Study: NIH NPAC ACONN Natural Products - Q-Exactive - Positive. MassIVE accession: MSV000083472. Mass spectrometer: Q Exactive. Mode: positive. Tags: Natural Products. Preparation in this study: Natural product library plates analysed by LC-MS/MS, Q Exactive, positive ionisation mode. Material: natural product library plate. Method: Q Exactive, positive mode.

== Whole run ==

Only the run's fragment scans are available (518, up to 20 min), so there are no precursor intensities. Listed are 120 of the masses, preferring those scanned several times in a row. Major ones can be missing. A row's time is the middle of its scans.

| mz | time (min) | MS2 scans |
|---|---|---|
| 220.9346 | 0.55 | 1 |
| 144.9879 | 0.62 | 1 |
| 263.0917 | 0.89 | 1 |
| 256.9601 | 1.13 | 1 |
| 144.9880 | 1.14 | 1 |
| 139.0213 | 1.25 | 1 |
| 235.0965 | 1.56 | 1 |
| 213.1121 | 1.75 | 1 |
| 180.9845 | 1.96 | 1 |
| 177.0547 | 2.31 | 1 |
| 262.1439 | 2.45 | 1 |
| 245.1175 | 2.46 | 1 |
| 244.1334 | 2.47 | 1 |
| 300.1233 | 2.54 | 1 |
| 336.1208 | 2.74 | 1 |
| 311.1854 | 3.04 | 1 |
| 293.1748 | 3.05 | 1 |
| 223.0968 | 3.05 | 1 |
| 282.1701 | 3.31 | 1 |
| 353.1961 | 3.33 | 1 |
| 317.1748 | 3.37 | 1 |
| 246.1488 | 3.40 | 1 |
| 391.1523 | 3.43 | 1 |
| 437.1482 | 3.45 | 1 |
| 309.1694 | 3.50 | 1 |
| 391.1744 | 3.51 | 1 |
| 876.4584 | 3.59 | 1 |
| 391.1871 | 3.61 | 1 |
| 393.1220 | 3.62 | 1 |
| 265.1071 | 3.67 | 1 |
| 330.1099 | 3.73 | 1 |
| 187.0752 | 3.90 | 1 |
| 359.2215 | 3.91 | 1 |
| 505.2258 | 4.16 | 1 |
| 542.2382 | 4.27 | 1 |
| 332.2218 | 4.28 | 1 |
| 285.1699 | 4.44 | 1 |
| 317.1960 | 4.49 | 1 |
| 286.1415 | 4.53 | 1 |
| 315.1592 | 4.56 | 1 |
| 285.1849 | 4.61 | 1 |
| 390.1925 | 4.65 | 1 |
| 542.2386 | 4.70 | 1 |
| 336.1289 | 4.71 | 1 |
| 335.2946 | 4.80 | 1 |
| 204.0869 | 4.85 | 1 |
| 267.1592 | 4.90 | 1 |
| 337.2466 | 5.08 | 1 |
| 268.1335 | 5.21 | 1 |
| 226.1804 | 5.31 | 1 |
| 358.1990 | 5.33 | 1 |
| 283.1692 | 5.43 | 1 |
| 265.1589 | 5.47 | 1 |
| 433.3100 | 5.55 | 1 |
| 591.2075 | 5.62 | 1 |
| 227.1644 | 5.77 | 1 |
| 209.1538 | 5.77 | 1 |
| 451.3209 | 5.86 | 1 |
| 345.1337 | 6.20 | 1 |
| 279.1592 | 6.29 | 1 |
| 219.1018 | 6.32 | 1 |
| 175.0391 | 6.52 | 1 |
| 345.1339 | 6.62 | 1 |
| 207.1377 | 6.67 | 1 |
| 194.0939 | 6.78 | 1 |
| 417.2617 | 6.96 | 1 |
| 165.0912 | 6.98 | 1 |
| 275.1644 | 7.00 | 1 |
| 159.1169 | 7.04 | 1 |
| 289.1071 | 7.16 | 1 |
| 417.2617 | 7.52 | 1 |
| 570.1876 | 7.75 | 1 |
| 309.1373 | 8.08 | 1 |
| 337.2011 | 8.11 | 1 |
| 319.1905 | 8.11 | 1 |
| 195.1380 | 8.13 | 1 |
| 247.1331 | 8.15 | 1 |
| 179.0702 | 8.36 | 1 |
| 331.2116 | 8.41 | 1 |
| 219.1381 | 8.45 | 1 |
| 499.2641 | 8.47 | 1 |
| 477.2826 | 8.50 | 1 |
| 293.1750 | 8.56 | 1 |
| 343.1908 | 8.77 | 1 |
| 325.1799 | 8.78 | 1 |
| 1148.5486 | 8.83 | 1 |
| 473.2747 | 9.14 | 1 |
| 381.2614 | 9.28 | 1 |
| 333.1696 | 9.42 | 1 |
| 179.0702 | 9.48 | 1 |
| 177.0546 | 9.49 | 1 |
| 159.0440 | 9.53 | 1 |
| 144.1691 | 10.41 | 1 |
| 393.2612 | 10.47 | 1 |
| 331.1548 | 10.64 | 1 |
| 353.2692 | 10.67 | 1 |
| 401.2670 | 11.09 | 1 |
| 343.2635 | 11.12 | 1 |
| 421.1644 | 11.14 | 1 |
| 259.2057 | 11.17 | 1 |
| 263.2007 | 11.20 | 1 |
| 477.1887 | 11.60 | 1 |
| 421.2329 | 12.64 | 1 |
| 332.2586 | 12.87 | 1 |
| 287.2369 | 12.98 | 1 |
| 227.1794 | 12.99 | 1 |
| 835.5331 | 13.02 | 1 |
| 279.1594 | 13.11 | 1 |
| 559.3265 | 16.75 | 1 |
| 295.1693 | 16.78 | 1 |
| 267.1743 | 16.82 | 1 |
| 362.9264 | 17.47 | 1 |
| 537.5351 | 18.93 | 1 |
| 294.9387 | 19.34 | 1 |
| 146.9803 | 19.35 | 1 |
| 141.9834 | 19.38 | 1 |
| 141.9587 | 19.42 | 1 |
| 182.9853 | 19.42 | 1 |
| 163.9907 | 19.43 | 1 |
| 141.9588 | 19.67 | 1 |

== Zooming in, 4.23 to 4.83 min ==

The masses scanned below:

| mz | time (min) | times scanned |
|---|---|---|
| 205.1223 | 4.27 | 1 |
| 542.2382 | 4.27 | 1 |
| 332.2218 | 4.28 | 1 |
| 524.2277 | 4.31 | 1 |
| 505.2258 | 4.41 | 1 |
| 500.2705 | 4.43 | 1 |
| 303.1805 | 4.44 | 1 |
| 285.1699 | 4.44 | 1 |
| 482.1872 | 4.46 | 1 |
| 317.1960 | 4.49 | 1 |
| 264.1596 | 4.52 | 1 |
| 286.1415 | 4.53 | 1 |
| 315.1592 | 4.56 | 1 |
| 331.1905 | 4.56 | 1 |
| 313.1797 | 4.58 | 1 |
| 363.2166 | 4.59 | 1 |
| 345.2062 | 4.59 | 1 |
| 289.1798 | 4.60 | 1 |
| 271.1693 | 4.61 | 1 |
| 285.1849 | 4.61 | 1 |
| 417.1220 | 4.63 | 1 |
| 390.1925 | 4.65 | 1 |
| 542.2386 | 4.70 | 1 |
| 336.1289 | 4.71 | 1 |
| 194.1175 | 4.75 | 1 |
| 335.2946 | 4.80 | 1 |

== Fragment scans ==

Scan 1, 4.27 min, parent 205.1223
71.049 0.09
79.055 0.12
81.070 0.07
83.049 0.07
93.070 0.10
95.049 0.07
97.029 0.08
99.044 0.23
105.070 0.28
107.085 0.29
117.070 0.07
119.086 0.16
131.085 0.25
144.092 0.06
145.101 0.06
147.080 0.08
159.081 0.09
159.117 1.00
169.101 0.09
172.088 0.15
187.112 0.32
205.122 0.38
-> Composition C13H17O2+; not identified further. Estimated probability 1.00.
Peak formulas, by exact mass:
  m/z 205.122 C13H17O2+ (precursor)
  m/z 187.112 C13H15O+ (H2O lost)
  m/z 172.088 C12H12O+•
  m/z 169.101 C13H13+ (2 H2O lost)
  m/z 159.117 C12H15+ (CH2O2 lost)
  m/z 159.081 C11H11O+ (C2H6O lost)
  m/z 147.080 C10H11O+ (C3H6O lost)
  m/z 145.101 C11H13+ (C2H4O2 lost)
  m/z 131.085 C10H11+ (C3H6O2 lost)
  m/z 119.086 C9H11+ (C4H6O2 lost)
  m/z 117.070 C9H9+ (C4H8O2 lost)
  m/z 107.085 C8H11+ (C5H6O2 lost)
  m/z 105.070 C8H9+
  m/z 99.044 C5H7O2+
  m/z 97.029 C5H5O2+
  m/z 95.049 C6H7O+
  m/z 93.070 C7H9+
  m/z 83.049 C5H7O+
  m/z 81.070 C6H9+
  m/z 79.055 C6H7+
  m/z 71.049 C4H7O+

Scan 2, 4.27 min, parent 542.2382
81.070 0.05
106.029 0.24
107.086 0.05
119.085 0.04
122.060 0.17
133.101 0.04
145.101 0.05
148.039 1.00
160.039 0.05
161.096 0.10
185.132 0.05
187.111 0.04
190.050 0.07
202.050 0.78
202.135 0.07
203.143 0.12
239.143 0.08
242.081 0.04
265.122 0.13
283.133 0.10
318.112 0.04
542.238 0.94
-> Ion C29H36NO9+, likely [M+H]+ of C29H35NO9; structure open. Estimated probability 0.93.
Peak formulas, by exact mass:
  m/z 542.238 C29H36NO9+ (precursor)
  m/z 318.112 C20H16NO3+
  m/z 283.133 C18H19O3+
  m/z 265.122 C18H17O2+
  m/z 239.143 C17H19O+
  m/z 203.143 C14H19O+
  m/z 202.050 C11H8NO3+
  m/z 190.050 C10H8NO3+
  m/z 187.111 C13H15O+
  m/z 185.132 C14H17+
  m/z 161.096 C11H13O+
  m/z 160.039 C9H6NO2+
  m/z 148.039 C8H6NO2+
  m/z 145.101 C11H13+
  m/z 133.101 C10H13+
  m/z 122.060 C7H8NO+
  m/z 119.085 C9H11+
  m/z 107.086 C8H11+
  m/z 106.029 C6H4NO+
  m/z 81.070 C6H9+
Possible structures for C29H35NO9 [M+H]+ (probability):
  27% 7-deacetylpyripyropene A, CC(=O)OCC1(C)C(OC(C)=O)CCC2(C)C1CC(O)C1(C)Oc3cc(-c4cccnc4)oc(=O)c3C(O)C21
  15% 1-deacetylpyripyropene A, CC(=O)OCC1(C)C(O)CCC2(C)C1CC(OC(C)=O)C1(C)Oc3cc(-c4cccnc4)oc(=O)c3C(O)C21
  5% 11-deacetyl pyripyropene A, CC(=O)OC1CCC2(C)C(CC(OC(C)=O)C3(C)Oc4cc(-c5cccnc5)oc(=O)c4C(O)C23)C1(C)CO
  53% other

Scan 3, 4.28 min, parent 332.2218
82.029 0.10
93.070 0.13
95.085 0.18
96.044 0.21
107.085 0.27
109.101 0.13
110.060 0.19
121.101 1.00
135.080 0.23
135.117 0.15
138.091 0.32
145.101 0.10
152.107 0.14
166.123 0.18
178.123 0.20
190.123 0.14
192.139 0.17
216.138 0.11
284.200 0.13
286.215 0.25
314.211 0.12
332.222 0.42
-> Composition C20H30NO3+; not identified further. Estimated probability 1.00. Class: Prenol lipids.
Peak formulas, by exact mass:
  m/z 332.222 C20H30NO3+ (precursor)
  m/z 314.211 C20H28NO2+ (H2O lost)
  m/z 216.138 C14H18NO+
  m/z 192.139 C12H18NO+
  m/z 190.123 C12H16NO+
  m/z 178.123 C11H16NO+
  m/z 166.123 C10H16NO+
  m/z 152.107 C9H14NO+
  m/z 145.101 C11H13+
  m/z 138.091 C8H12NO+
  m/z 135.117 C10H15+
  m/z 135.080 C9H11O+
  m/z 121.101 C9H13+
  m/z 110.060 C6H8NO+
  m/z 109.101 C8H13+
  m/z 107.085 C8H11+
  m/z 96.044 C5H6NO+
  m/z 95.085 C7H11+
  m/z 93.070 C7H9+
  m/z 82.029 C4H4NO+

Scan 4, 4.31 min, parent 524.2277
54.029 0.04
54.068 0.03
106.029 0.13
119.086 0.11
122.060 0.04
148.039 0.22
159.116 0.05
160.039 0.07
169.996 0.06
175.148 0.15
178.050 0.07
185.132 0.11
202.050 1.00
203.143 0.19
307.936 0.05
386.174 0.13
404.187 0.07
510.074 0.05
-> Elutes with scan 2, and together they fit one molecule, C29H35NO9, as [M+H]+ there and [M+H-H2O]+ here. Neutral formula C29H35NO9 ([M+H-H2O]+); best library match 7-deacetylpyripyropene A, SMILES CC(=O)OCC1(C)C(OC(C)=O)CCC2(C)C1CC(O)C1(C)Oc3cc(-c4cccnc4)oc(=O)c3C(O)C21.
Peak formulas, by exact mass:
  m/z 386.174 C25H24NO3+
  m/z 203.143 C14H19O+
  m/z 202.050 C11H8NO3+
  m/z 185.132 C14H17+
  m/z 178.050 C9H8NO3+
  m/z 175.148 C13H19+
  m/z 160.039 C9H6NO2+
  m/z 148.039 C8H6NO2+
  m/z 119.086 C9H11+
  m/z 106.029 C6H4NO+

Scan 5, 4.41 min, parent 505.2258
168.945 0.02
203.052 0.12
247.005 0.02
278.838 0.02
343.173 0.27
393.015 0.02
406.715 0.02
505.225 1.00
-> Best ion formula, uncertain: C21H38NaO12+. Estimated probability 0.84.
Peak formulas, by exact mass:
  m/z 505.225 C21H38NaO12+ (precursor)
  m/z 343.173 C15H28NaO7+
  m/z 247.005 C6H8NaO9+
  m/z 203.052 C6H12NaO6+
Possible structures for C21H38O12 [M+Na]+ (probability):
  23% CC(C)CCCCCC(=O)OCC1OC(OC2OC(CO)C(O)C(O)C2O)C(O)C(O)C1O
  7% CCCCCCCCC(=O)OCC1OC(CO)(OC2OC(OC)C(O)C(O)C2O)C(O)C1O
  6% CCCCCCCCC(=O)OCC1OC(OC2C(CO)OC(O)C(O)C2O)C(O)C(O)C1O
  4% CCCCCCCCC(=O)OCC1(OC2OC(CO)C(O)C(O)C2O)OC(CO)C(O)C1O (in silico)
  60% other

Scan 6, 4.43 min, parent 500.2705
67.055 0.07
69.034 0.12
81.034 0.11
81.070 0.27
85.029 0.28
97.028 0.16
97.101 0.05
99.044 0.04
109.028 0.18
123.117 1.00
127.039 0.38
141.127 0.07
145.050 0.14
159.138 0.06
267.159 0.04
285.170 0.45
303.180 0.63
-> Ion C21H42NO12+, likely [M+NH4]+ of C21H38O12; structure open. Estimated probability 1.00.
Peak formulas, by exact mass:
  m/z 303.180 C15H27O6+
  m/z 159.138 C9H19O2+
  m/z 145.050 C6H9O4+
  m/z 141.127 C9H17O+
  m/z 127.039 C6H7O3+
  m/z 123.117 C9H15+
  m/z 109.028 C6H5O2+
  m/z 97.101 C7H13+
  m/z 97.028 C5H5O2+
  m/z 85.029 C4H5O2+
  m/z 81.070 C6H9+
  m/z 81.034 C5H5O+
  m/z 69.034 C4H5O+
  m/z 67.055 C5H7+
Possible structures for C21H38O12 [M+NH4]+ (probability):
  22% CC(C)CCCCCC(=O)OCC1OC(OC2OC(CO)C(O)C(O)C2O)C(O)C(O)C1O
  78% other

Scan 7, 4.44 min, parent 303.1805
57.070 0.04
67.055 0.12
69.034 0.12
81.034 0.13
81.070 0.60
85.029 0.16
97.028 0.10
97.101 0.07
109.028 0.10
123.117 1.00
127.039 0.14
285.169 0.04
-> Composition C15H27O6+; not identified further. Estimated probability 1.00.
Peak formulas, by exact mass:
  m/z 285.169 C15H25O5+ (H2O lost)
  m/z 127.039 C6H7O3+
  m/z 123.117 C9H15+
  m/z 109.028 C6H5O2+
  m/z 97.101 C7H13+
  m/z 97.028 C5H5O2+
  m/z 85.029 C4H5O2+
  m/z 81.070 C6H9+
  m/z 81.034 C5H5O+
  m/z 69.034 C4H5O+
  m/z 67.055 C5H7+

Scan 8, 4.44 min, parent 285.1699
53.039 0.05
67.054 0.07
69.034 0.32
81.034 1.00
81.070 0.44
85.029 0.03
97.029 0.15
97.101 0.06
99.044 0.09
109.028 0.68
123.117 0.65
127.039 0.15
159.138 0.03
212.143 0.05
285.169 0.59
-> Best ion formula, uncertain: C15H25O5+. Estimated probability 0.85.
Peak formulas, by exact mass:
  m/z 285.169 C15H25O5+ (precursor)
  m/z 127.039 C6H7O3+
  m/z 123.117 C9H15+
  m/z 109.028 C6H5O2+
  m/z 99.044 C5H7O2+
  m/z 97.101 C7H13+
  m/z 97.029 C5H5O2+
  m/z 81.070 C6H9+
  m/z 81.034 C5H5O+
  m/z 69.034 C4H5O+
  m/z 67.054 C5H7+
  m/z 53.039 C4H5+

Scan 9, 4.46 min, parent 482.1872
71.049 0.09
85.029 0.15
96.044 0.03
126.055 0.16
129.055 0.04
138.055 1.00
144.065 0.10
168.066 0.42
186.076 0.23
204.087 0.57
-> Composition C19H32NO13+; not identified further. Estimated probability 1.00.
Peak formulas, by exact mass:
  m/z 204.087 C8H14NO5+
  m/z 186.076 C8H12NO4+
  m/z 168.066 C8H10NO3+
  m/z 144.065 C6H10NO3+
  m/z 138.055 C7H8NO2+
  m/z 126.055 C6H8NO2+
  m/z 85.029 C4H5O2+
  m/z 71.049 C4H7O+

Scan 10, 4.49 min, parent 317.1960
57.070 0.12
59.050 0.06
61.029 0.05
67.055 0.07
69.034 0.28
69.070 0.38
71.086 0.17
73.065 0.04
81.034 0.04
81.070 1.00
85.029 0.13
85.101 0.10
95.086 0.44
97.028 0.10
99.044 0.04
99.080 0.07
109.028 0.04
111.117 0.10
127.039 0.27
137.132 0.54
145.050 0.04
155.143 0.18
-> Ion C16H29O6+, likely [M+H]+ of C16H28O6; structure open. Estimated probability 0.86.
Peak formulas, by exact mass:
  m/z 155.143 C10H19O+
  m/z 145.050 C6H9O4+
  m/z 137.132 C10H17+
  m/z 127.039 C6H7O3+
  m/z 111.117 C8H15+
  m/z 109.028 C6H5O2+
  m/z 99.080 C6H11O+
  m/z 97.028 C5H5O2+
  m/z 95.086 C7H11+
  m/z 85.101 C6H13+
  m/z 85.029 C4H5O2+
  m/z 81.070 C6H9+
  m/z 73.065 C4H9O+
  m/z 71.086 C5H11+
  m/z 69.070 C5H9+
  m/z 69.034 C4H5O+
  m/z 67.055 C5H7+
  m/z 61.029 C2H5O2+
  m/z 59.050 C3H7O+
  m/z 57.070 C4H9+

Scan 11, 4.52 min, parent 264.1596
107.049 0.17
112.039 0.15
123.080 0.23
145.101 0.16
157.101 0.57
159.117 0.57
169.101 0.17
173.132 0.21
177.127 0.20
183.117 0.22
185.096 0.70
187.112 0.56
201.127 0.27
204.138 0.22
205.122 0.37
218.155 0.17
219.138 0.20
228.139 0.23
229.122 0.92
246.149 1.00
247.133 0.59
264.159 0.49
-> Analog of Cycloheximide (CC1CC(C)C(=O)C(C(O)CC2CC(=O)NC(=O)C2)C1); mass difference -18.0106, -H2O. Ion formula C15H22NO3+. Most simply water lost: an anhydro form, or an in-source dehydration ion of the same compound, position undetermined. The scaffold is a hypothesis.
Peak formulas, by exact mass:
  m/z 264.159 C15H22NO3+ (precursor)
  m/z 247.133 C15H19O3+ (NH3 lost)
  m/z 246.149 C15H20NO2+ (H2O lost)
  m/z 229.122 C15H17O2+ (H2O + NH3 lost)
  m/z 228.139 C15H18NO+ (2 H2O lost)
  m/z 219.138 C14H19O2+ (CH3NO lost)
  m/z 218.155 C14H20NO+ (CH2O2 lost)
  m/z 205.122 C13H17O2+ (C2H5NO lost)
  m/z 201.127 C14H17O+ (CH5NO2 lost)
  m/z 187.112 C13H15O+ (C2H7NO2 lost)
  m/z 185.096 C13H13O+
  m/z 183.117 C14H15+
  m/z 177.127 C12H17O+ (C3H5NO2 lost)
  m/z 173.132 C13H17+ (C2H5NO3 lost)
  m/z 169.101 C13H13+
  m/z 159.117 C12H15+
  m/z 157.101 C12H13+
  m/z 145.101 C11H13+
  m/z 123.080 C8H11O+
  m/z 107.049 C7H7O+

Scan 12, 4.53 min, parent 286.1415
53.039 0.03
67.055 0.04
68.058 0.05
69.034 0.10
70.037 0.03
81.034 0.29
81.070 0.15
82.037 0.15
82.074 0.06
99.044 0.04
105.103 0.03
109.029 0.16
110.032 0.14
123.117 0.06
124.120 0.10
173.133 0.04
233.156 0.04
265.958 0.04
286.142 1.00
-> Composition C15H21NNaO3+; not identified further. This ion alone may not settle the call. Estimated probability 0.98.
Peak formulas, by exact mass:
  m/z 286.142 C15H21NNaO3+ (precursor)
  m/z 173.133 C13H17+
  m/z 123.117 C9H15+
  m/z 109.029 C6H5O2+
  m/z 99.044 C5H7O2+
  m/z 81.070 C6H9+
  m/z 81.034 C5H5O+
  m/z 69.034 C4H5O+
  m/z 67.055 C5H7+
  m/z 53.039 C4H5+

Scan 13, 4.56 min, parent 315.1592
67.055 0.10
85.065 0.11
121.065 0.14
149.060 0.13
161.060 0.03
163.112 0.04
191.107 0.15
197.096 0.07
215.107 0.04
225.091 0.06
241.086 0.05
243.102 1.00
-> Composition C19H23O4+; not identified further. Estimated probability 1.00.
Peak formulas, by exact mass:
  m/z 243.102 C15H15O3+ (C4H8O lost)
  m/z 241.086 C15H13O3+ (C4H10O lost)
  m/z 225.091 C15H13O2+ (C4H10O2 lost)
  m/z 197.096 C14H13O+
  m/z 191.107 C12H15O2+
  m/z 149.060 C9H9O2+
  m/z 121.065 C8H9O+
  m/z 85.065 C5H9O+
  m/z 67.055 C5H7+

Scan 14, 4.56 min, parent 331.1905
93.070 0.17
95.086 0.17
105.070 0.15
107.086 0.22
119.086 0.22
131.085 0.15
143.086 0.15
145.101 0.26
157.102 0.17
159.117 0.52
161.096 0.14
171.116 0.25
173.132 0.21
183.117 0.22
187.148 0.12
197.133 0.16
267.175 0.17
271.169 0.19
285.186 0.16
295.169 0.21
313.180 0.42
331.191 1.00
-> Composition C20H27O4+; not identified further. Estimated probability 0.99.
Peak formulas, by exact mass:
  m/z 331.191 C20H27O4+ (precursor)
  m/z 313.180 C20H25O3+ (H2O lost)
  m/z 295.169 C20H23O2+ (2 H2O lost)
  m/z 271.169 C18H23O2+ (C2H4O2 lost)
  m/z 267.175 C19H23O+ (CH2O2 + H2O lost)
  m/z 197.133 C15H17+
  m/z 187.148 C14H19+
  m/z 183.117 C14H15+
  m/z 173.132 C13H17+
  m/z 171.116 C13H15+
  m/z 161.096 C11H13O+
  m/z 159.117 C12H15+
  m/z 157.102 C12H13+
  m/z 145.101 C11H13+
  m/z 143.086 C11H11+
  m/z 131.085 C10H11+
  m/z 119.086 C9H11+
  m/z 107.086 C8H11+
  m/z 105.070 C8H9+
  m/z 95.086 C7H11+
  m/z 93.070 C7H9+

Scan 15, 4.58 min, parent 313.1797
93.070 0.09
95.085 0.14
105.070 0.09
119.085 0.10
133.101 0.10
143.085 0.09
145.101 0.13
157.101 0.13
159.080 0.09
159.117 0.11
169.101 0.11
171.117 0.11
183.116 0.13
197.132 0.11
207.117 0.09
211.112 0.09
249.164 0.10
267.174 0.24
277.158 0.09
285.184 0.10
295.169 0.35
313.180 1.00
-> Level 3: related to the [M+H-H2O]+ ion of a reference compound, CC1(C(=O)O)CCCC2(C)C1CCC13CC(CCC21)C1(CO)OC31, with -H4 (-4.0313 Da). Ion formula C20H25O3+. Treat the relationship as a lead only.
Peak formulas, by exact mass:
  m/z 313.180 C20H25O3+ (precursor)
  m/z 295.169 C20H23O2+ (H2O lost)
  m/z 277.158 C20H21O+ (2 H2O lost)
  m/z 267.174 C19H23O+ (CH2O2 lost)
  m/z 249.164 C19H21+ (CH2O2 + H2O lost)
  m/z 207.117 C16H15+
  m/z 197.132 C15H17+
  m/z 183.116 C14H15+
  m/z 171.117 C13H15+
  m/z 169.101 C13H13+
  m/z 159.117 C12H15+
  m/z 157.101 C12H13+
  m/z 145.101 C11H13+
  m/z 143.085 C11H11+
  m/z 133.101 C10H13+
  m/z 119.085 C9H11+
  m/z 105.070 C8H9+
  m/z 95.085 C7H11+
  m/z 93.070 C7H9+

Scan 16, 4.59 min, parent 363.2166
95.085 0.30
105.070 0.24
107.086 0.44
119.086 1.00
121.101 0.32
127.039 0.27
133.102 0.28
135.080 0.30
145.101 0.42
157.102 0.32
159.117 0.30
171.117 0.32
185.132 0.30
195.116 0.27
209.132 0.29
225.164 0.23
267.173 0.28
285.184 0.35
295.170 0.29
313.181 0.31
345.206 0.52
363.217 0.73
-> Composition C21H31O5+; not identified further. Estimated probability 0.99.
Peak formulas, by exact mass:
  m/z 363.217 C21H31O5+ (precursor)
  m/z 345.206 C21H29O4+ (H2O lost)
  m/z 295.170 C20H23O2+
  m/z 285.184 C19H25O2+ (C2H6O3 lost)
  m/z 267.173 C19H23O+
  m/z 225.164 C17H21+
  m/z 195.116 C15H15+
  m/z 185.132 C14H17+
  m/z 171.117 C13H15+
  m/z 159.117 C12H15+
  m/z 157.102 C12H13+
  m/z 145.101 C11H13+
  m/z 135.080 C9H11O+
  m/z 133.102 C10H13+
  m/z 127.039 C6H7O3+
  m/z 121.101 C9H13+
  m/z 119.086 C9H11+
  m/z 107.086 C8H11+
  m/z 105.070 C8H9+
  m/z 95.085 C7H11+

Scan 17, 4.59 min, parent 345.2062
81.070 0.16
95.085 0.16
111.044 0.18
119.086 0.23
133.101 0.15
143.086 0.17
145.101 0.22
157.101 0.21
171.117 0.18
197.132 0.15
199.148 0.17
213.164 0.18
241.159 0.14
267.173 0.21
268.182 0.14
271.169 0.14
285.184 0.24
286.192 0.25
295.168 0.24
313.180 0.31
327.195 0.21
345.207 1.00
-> Composition C21H29O4+; not identified further. Estimated probability 0.99.
Peak formulas, by exact mass:
  m/z 345.207 C21H29O4+ (precursor)
  m/z 327.195 C21H27O3+ (H2O lost)
  m/z 313.180 C20H25O3+ (CH4O lost)
  m/z 286.192 C19H26O2+•
  m/z 271.169 C18H23O2+ (C3H6O2 lost)
  m/z 268.182 C19H24O+•
  m/z 241.159 C17H21O+
  m/z 213.164 C16H21+
  m/z 199.148 C15H19+
  m/z 197.132 C15H17+
  m/z 171.117 C13H15+
  m/z 157.101 C12H13+
  m/z 145.101 C11H13+
  m/z 143.086 C11H11+
  m/z 133.101 C10H13+
  m/z 119.086 C9H11+
  m/z 111.044 C6H7O2+
  m/z 95.085 C7H11+
  m/z 81.070 C6H9+

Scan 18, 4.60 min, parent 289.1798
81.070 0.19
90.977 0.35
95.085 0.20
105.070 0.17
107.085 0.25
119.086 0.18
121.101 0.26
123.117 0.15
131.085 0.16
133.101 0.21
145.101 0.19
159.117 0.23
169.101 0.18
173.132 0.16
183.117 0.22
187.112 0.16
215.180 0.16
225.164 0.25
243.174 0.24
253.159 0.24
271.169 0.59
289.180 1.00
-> Composition C18H25O3+; not identified further. Estimated probability 1.00.
Peak formulas, by exact mass:
  m/z 289.180 C18H25O3+ (precursor)
  m/z 271.169 C18H23O2+ (H2O lost)
  m/z 253.159 C18H21O+ (2 H2O lost)
  m/z 243.174 C17H23O+ (CH2O2 lost)
  m/z 225.164 C17H21+ (CH2O2 + H2O lost)
  m/z 215.180 C16H23+ (C2H2O3 lost)
  m/z 187.112 C13H15O+
  m/z 183.117 C14H15+
  m/z 173.132 C13H17+
  m/z 169.101 C13H13+
  m/z 159.117 C12H15+
  m/z 145.101 C11H13+
  m/z 133.101 C10H13+
  m/z 131.085 C10H11+
  m/z 123.117 C9H15+
  m/z 121.101 C9H13+
  m/z 119.086 C9H11+
  m/z 107.085 C8H11+
  m/z 105.070 C8H9+
  m/z 95.085 C7H11+
  m/z 81.070 C6H9+

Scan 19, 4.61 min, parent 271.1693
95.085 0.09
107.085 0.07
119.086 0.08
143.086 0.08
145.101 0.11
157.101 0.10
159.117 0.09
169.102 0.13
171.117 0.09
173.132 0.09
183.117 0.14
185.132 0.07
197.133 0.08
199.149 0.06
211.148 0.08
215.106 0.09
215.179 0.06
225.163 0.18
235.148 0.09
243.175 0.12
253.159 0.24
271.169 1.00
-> Composition C18H23O2+; not identified further. Estimated probability 0.99.
Peak formulas, by exact mass:
  m/z 271.169 C18H23O2+ (precursor)
  m/z 253.159 C18H21O+ (H2O lost)
  m/z 243.175 C17H23O+ (CO lost)
  m/z 235.148 C18H19+ (2 H2O lost)
  m/z 225.163 C17H21+ (CH2O2 lost)
  m/z 215.179 C16H23+ (C2O2 lost)
  m/z 215.106 C14H15O2+ (C4H8 lost)
  m/z 211.148 C16H19+ (C2H4O2 lost)
  m/z 199.149 C15H19+ (C3H4O2 lost)
  m/z 197.133 C15H17+ (C3H6O2 lost)
  m/z 185.132 C14H17+ (C4H6O2 lost)
  m/z 183.117 C14H15+ (C4H8O2 lost)
  m/z 173.132 C13H17+ (C5H6O2 lost)
  m/z 171.117 C13H15+
  m/z 169.102 C13H13+
  m/z 159.117 C12H15+
  m/z 157.101 C12H13+
  m/z 145.101 C11H13+
  m/z 143.086 C11H11+
  m/z 119.086 C9H11+
  m/z 107.085 C8H11+
  m/z 95.085 C7H11+

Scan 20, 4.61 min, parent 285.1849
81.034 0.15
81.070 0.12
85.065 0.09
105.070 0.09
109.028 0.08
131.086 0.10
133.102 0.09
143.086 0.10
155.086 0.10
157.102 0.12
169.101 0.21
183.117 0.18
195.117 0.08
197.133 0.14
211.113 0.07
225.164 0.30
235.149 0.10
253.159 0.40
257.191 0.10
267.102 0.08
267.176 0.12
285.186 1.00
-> Composition C19H25O2+; not identified further. Estimated probability 0.99.
Peak formulas, by exact mass:
  m/z 285.186 C19H25O2+ (precursor)
  m/z 253.159 C18H21O+ (CH4O lost)
  m/z 225.164 C17H21+ (C2H4O2 lost)
  m/z 197.133 C15H17+ (C4H8O2 lost)
  m/z 195.117 C15H15+ (C4H10O2 lost)
  m/z 183.117 C14H15+
  m/z 169.101 C13H13+
  m/z 157.102 C12H13+
  m/z 155.086 C12H11+
  m/z 143.086 C11H11+
  m/z 133.102 C10H13+
  m/z 131.086 C10H11+
  m/z 109.028 C6H5O2+
  m/z 105.070 C8H9+
  m/z 85.065 C5H9O+
  m/z 81.070 C6H9+
  m/z 81.034 C5H5O+

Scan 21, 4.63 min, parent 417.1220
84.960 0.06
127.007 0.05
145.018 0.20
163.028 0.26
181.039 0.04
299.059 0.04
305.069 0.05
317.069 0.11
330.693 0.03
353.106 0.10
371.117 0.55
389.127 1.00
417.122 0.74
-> Precursor loses CO to 389.127, CH2O2 to 371.117. Formula candidates: C19H21N4O5S+ 0.13. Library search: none.

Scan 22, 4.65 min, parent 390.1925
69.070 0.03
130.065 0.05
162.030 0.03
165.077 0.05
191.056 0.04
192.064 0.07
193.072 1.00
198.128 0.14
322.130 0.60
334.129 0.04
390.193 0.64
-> Level 2: Roquefortine C | C22H23N5O2 | [M+H]+ | C=CC(C)(C)C12CC3C(=O)NC(=Cc4cnc[nH]4)C(=O)N3C1Nc1ccccc12.
Peak formulas, by exact mass:
  m/z 390.193 C22H24N5O2+ (precursor)
  m/z 334.129 C18H16N5O2+ (C4H8 lost)
  m/z 322.130 C17H16N5O2+ from *C12CC3C(=O)NC(=Cc4cnc[nH]4)C(=O)N3C1Nc1ccccc12
  m/z 198.128 C14H16N+
  m/z 193.072 C8H9N4O2+
  m/z 191.056 C8H7N4O2+
  m/z 165.077 C7H9N4O+
  m/z 162.030 C7H4N3O2+
  m/z 130.065 C9H8N+
  m/z 69.070 C5H9+ from *C(C)(C)C=C

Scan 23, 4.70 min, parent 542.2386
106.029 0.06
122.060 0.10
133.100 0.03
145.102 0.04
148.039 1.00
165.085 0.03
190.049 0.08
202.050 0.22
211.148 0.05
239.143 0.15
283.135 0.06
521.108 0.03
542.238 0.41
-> Ion C29H36NO9+, likely [M+H]+ of C29H35NO9; structure open. Estimated probability 0.93.
Peak formulas, by exact mass:
  m/z 542.238 C29H36NO9+ (precursor)
  m/z 239.143 C17H19O+
  m/z 211.148 C16H19+
  m/z 202.050 C11H8NO3+
  m/z 190.049 C10H8NO3+
  m/z 148.039 C8H6NO2+
  m/z 145.102 C11H13+
  m/z 122.060 C7H8NO+
  m/z 106.029 C6H4NO+
Possible structures for C29H35NO9 [M+H]+ (probability):
  27% 7-deacetylpyripyropene A, CC(=O)OCC1(C)C(OC(C)=O)CCC2(C)C1CC(O)C1(C)Oc3cc(-c4cccnc4)oc(=O)c3C(O)C21
  15% 1-deacetylpyripyropene A, CC(=O)OCC1(C)C(O)CCC2(C)C1CC(OC(C)=O)C1(C)Oc3cc(-c4cccnc4)oc(=O)c3C(O)C21
  5% 11-deacetyl pyripyropene A, CC(=O)OC1CCC2(C)C(CC(OC(C)=O)C3(C)Oc4cc(-c5cccnc5)oc(=O)c4C(O)C23)C1(C)CO
  53% other

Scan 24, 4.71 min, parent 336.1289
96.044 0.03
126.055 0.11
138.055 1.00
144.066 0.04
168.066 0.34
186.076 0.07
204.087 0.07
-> Composition C13H22NO9+; not identified further. Estimated probability 1.00.
Peak formulas, by exact mass:
  m/z 204.087 C8H14NO5+
  m/z 186.076 C8H12NO4+
  m/z 168.066 C8H10NO3+
  m/z 144.066 C6H10NO3+
  m/z 138.055 C7H8NO2+
  m/z 126.055 C6H8NO2+

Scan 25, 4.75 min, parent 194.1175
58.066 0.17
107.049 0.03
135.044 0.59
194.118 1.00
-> [M]+ of C11H16NO2; best candidate, uncertain: (4-carboxyphenyl)methyl-trimethylazanium, C[N+](C)(C)Cc1ccc(C(=O)O)cc1. Estimated probability 0.58.
Peak formulas, by exact mass:
  m/z 194.118 C11H16NO2+ (precursor)
  m/z 135.044 C8H7O2+ (C3H9N lost)
  m/z 107.049 C7H7O+ (C4H9NO lost)
  m/z 58.066 C3H8N+
Possible structures for C11H16NO2 [M]+ (probability):
  58% (4-carboxyphenyl)methyl-trimethylazanium, C[N+](C)(C)Cc1ccc(C(=O)O)cc1
  6% (3-carboxyphenyl)methyl-trimethylazanium, C[N+](C)(C)Cc1cccc(C(=O)O)c1
  36% other

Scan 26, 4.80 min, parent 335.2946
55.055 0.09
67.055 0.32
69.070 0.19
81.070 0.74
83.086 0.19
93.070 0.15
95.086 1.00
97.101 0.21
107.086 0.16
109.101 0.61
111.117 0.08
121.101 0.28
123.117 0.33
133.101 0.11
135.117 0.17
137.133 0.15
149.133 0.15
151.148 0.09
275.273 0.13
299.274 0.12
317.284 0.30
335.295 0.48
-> Composition C22H39O2+; not identified further. Estimated probability 1.00.
Peak formulas, by exact mass:
  m/z 335.295 C22H39O2+ (precursor)
  m/z 317.284 C22H37O+ (H2O lost)
  m/z 299.274 C22H35+ (2 H2O lost)
  m/z 275.273 C20H35+ (C2H4O2 lost)
  m/z 151.148 C11H19+
  m/z 149.133 C11H17+
  m/z 137.133 C10H17+
  m/z 135.117 C10H15+
  m/z 133.101 C10H13+
  m/z 123.117 C9H15+
  m/z 121.101 C9H13+
  m/z 111.117 C8H15+
  m/z 109.101 C8H13+
  m/z 107.086 C8H11+
  m/z 97.101 C7H13+
  m/z 95.086 C7H11+
  m/z 93.070 C7H9+
  m/z 83.086 C6H11+
  m/z 81.070 C6H9+
  m/z 69.070 C5H9+
  m/z 67.055 C5H7+
  m/z 55.055 C4H7+

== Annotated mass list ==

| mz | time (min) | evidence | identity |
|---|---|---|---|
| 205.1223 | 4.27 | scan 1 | C13H17O2+ |
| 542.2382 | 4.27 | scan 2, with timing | probably [M+H]+ of the molecule that gives 524.2277 (putatively 7-deacetylpyripyropene A) |
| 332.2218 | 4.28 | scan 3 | C20H30NO3+ |
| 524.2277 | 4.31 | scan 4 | putatively 7-deacetylpyripyropene A, C29H35NO9 [M+H-H2O]+ |
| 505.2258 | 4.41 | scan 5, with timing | probably [M+Na]+ of the molecule that gives 500.2705 (C21H38O12) |
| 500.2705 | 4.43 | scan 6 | probably C21H38O12 [M+NH4]+ |
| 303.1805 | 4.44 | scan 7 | C15H27O6+ |
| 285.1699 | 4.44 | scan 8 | tentatively C15H25O5+ |
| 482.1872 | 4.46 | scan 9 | C19H32NO13+ |
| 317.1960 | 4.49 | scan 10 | probably C16H28O6 [M+H]+ |
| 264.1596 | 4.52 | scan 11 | C15H22NO3+ |
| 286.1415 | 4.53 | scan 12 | probably C15H21NNaO3+ |
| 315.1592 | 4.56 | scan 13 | C19H23O4+ |
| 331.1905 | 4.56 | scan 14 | C20H27O4+ |
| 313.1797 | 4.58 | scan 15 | C20H25O3+ |
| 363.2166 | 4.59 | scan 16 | C21H31O5+ |
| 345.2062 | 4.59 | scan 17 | C21H29O4+ |
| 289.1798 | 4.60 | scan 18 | C18H25O3+ |
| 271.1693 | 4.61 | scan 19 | C18H23O2+ |
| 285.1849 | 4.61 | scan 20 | C19H25O2+ |
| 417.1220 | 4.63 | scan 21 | not assigned |
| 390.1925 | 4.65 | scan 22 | putatively Roquefortine C, C22H23N5O2 [M+H]+ |
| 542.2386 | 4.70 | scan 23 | probably C29H35NO9 [M+H]+ |
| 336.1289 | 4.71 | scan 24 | C13H22NO9+ |
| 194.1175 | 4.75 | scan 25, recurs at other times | tentatively (4-carboxyphenyl)methyl-trimethylazanium, C11H16NO2 [M]+, usually a lab contaminant (perhaps background, or a peak's tail) |
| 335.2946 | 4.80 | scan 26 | C22H39O2+ |

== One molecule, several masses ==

- At 4.31 min, 2 masses probably come from one molecule, putatively 7-deacetylpyripyropene A (C29H35NO9): 524.2277 [M+H-H2O]+ and 542.2382 [M+H]+.
- At 4.43 min, 2 masses probably come from one molecule, C21H38O12: 500.2705 [M+NH4]+ and 505.2258 [M+Na]+.